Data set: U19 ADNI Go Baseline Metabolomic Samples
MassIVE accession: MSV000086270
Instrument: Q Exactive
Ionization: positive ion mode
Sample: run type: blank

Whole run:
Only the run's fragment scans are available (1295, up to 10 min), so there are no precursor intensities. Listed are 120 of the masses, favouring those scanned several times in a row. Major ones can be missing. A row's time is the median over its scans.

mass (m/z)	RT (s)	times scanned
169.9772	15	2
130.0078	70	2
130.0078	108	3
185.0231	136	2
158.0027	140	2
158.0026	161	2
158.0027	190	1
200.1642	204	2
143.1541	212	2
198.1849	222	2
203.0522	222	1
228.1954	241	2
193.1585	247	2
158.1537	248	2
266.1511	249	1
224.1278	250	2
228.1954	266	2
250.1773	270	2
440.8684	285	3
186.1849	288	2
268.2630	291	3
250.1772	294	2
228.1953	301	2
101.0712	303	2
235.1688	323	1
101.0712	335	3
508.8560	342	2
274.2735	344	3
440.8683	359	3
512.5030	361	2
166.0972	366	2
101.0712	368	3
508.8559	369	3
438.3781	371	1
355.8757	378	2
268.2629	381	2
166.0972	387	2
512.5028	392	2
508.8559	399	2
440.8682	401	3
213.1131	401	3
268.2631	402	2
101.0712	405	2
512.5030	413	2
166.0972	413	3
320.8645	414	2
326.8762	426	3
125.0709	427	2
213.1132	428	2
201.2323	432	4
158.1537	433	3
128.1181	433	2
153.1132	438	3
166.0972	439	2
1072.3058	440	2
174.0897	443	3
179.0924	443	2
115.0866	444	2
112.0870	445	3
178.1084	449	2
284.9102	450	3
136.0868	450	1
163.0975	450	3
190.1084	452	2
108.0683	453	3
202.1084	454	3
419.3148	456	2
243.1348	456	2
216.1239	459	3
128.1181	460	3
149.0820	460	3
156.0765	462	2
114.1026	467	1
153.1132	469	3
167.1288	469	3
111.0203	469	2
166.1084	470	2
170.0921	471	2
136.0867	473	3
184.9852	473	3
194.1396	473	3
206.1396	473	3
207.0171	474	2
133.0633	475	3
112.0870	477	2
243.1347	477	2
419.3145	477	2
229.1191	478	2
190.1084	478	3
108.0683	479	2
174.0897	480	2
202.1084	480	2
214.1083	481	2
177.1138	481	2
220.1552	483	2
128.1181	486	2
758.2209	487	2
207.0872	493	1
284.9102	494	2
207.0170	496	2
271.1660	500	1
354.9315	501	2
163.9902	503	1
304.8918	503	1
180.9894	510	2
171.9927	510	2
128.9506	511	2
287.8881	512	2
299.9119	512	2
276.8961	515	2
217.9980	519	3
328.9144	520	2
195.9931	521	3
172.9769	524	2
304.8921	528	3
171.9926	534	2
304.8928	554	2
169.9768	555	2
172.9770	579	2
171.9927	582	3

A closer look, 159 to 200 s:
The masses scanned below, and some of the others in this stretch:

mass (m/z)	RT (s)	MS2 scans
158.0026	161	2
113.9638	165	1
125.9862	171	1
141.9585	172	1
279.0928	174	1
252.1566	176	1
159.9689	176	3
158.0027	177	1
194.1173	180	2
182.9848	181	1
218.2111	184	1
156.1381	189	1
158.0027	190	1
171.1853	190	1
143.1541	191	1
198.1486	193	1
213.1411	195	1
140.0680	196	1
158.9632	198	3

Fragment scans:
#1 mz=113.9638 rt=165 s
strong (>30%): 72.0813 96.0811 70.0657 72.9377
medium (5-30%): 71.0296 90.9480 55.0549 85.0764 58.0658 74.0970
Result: Formula: undetermined. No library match.

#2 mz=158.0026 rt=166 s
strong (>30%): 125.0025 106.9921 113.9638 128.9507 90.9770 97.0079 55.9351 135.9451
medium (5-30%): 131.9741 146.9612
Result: Formula: undetermined. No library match.

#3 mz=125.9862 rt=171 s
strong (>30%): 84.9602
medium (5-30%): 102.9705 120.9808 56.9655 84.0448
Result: Likely calcium adduct ion: CaC3H4NO2+.

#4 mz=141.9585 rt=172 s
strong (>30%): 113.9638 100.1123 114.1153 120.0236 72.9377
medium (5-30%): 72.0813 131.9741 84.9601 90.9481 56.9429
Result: Likely inorganic or metal-containing ion.

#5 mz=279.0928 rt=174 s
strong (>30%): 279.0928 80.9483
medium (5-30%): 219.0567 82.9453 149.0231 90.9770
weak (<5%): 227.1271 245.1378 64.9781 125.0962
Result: The ion is C18H16OP+. This scan alone may not settle the call.

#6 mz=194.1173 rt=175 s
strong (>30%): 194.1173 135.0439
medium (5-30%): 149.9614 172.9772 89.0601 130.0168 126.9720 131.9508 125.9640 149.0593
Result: The ion is C11H16NO2+. This scan alone may not settle the call.

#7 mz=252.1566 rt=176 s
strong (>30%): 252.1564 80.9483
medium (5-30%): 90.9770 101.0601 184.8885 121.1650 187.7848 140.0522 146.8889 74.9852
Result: The ion is C12H23NNaO3+. Another ion of the same compound would help confirm this.

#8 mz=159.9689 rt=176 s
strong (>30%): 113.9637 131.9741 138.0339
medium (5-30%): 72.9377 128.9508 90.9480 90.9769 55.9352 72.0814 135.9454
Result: Likely inorganic or metal-containing ion.

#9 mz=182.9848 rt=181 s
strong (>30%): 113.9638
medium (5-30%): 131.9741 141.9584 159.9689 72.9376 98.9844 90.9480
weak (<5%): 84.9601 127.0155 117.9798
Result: Likely inorganic or metal-containing ion.

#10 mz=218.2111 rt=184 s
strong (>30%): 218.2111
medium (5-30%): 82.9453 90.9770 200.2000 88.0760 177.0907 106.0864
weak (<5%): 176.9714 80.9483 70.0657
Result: The ion is C12H28NO2+.

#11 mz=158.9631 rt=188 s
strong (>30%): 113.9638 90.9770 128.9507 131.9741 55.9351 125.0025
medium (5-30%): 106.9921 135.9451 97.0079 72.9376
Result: Likely salt cluster ion.

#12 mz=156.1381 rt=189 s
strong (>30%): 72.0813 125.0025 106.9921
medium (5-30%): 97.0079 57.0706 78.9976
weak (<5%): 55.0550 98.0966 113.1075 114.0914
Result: Ion C9H18NO+, likely [M+H]+ of C9H17NO; structure open.
Peak formulas, by exact mass:
114.0914 C6H12NO+ loss of C3H6
98.0966 C6H12N+ loss of C3H6O
72.0813 C4H10N+ loss of C5H8O
57.0706 C4H9+ loss of C5H9NO
55.0550 C4H7+ loss of C5H11NO

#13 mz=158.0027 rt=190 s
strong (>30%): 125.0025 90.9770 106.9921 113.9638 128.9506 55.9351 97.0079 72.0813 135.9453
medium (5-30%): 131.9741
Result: Formula: undetermined. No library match.

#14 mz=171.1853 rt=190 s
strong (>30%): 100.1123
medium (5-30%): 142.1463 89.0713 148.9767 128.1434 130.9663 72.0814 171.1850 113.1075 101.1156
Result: Ion C10H23N2+, likely [M+H]+ of C10H22N2; structure open.
Peak formulas, by exact mass:
171.1850 C10H23N2+ (precursor)
128.1434 C8H18N+ loss of C2H5N
113.1075 C6H13N2+ loss of C4H10
100.1123 C6H14N+ loss of C4H9N
72.0814 C4H10N+ loss of C6H13N
Chance of each structure for C10H22N2 [M+H]+:
N,N,N',N'-tetraethylethene-1,2-diamine, CCN(C=CN(CC)CC)CC, p=17%
other, p=83%

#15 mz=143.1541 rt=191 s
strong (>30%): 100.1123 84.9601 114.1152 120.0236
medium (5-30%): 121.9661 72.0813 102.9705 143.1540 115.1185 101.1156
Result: Ion C8H19N2+, likely [M+H]+ of C8H18N2; structure open.
Peak formulas, by exact mass:
143.1540 C8H19N2+ (precursor)
100.1123 C6H14N+ loss of C2H5N
72.0813 C4H10N+ loss of C4H9N

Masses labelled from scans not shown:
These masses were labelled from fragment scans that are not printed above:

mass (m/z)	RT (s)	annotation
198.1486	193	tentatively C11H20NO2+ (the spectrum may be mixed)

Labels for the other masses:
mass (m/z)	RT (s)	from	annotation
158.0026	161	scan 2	unlabelled
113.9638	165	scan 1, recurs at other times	unlabelled (perhaps background, or a peak's tail)
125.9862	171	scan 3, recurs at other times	probably a calcium adduct ion (perhaps background, or a peak's tail)
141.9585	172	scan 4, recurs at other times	probably an inorganic or metal-containing ion (perhaps background, or a peak's tail)
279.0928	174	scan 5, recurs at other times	probably C18H16OP+ (perhaps background, or a peak's tail)
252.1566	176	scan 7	probably C12H23NNaO3+
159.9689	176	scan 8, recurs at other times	probably an inorganic or metal-containing ion (perhaps background, or a peak's tail)
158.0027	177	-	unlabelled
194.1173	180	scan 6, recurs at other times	probably C11H16NO2+ (perhaps background, or a peak's tail)
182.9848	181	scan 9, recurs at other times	probably an inorganic or metal-containing ion (perhaps background, or a peak's tail)
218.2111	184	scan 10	probably C12H28NO2+
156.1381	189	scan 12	probably C9H17NO [M+H]+
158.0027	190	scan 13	unlabelled
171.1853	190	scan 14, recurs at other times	probably C10H22N2 [M+H]+ (perhaps background, or a peak's tail)
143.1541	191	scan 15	probably C8H18N2 [M+H]+
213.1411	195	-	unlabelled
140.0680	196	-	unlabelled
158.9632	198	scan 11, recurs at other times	probably a salt cluster ion (perhaps background, or a peak's tail)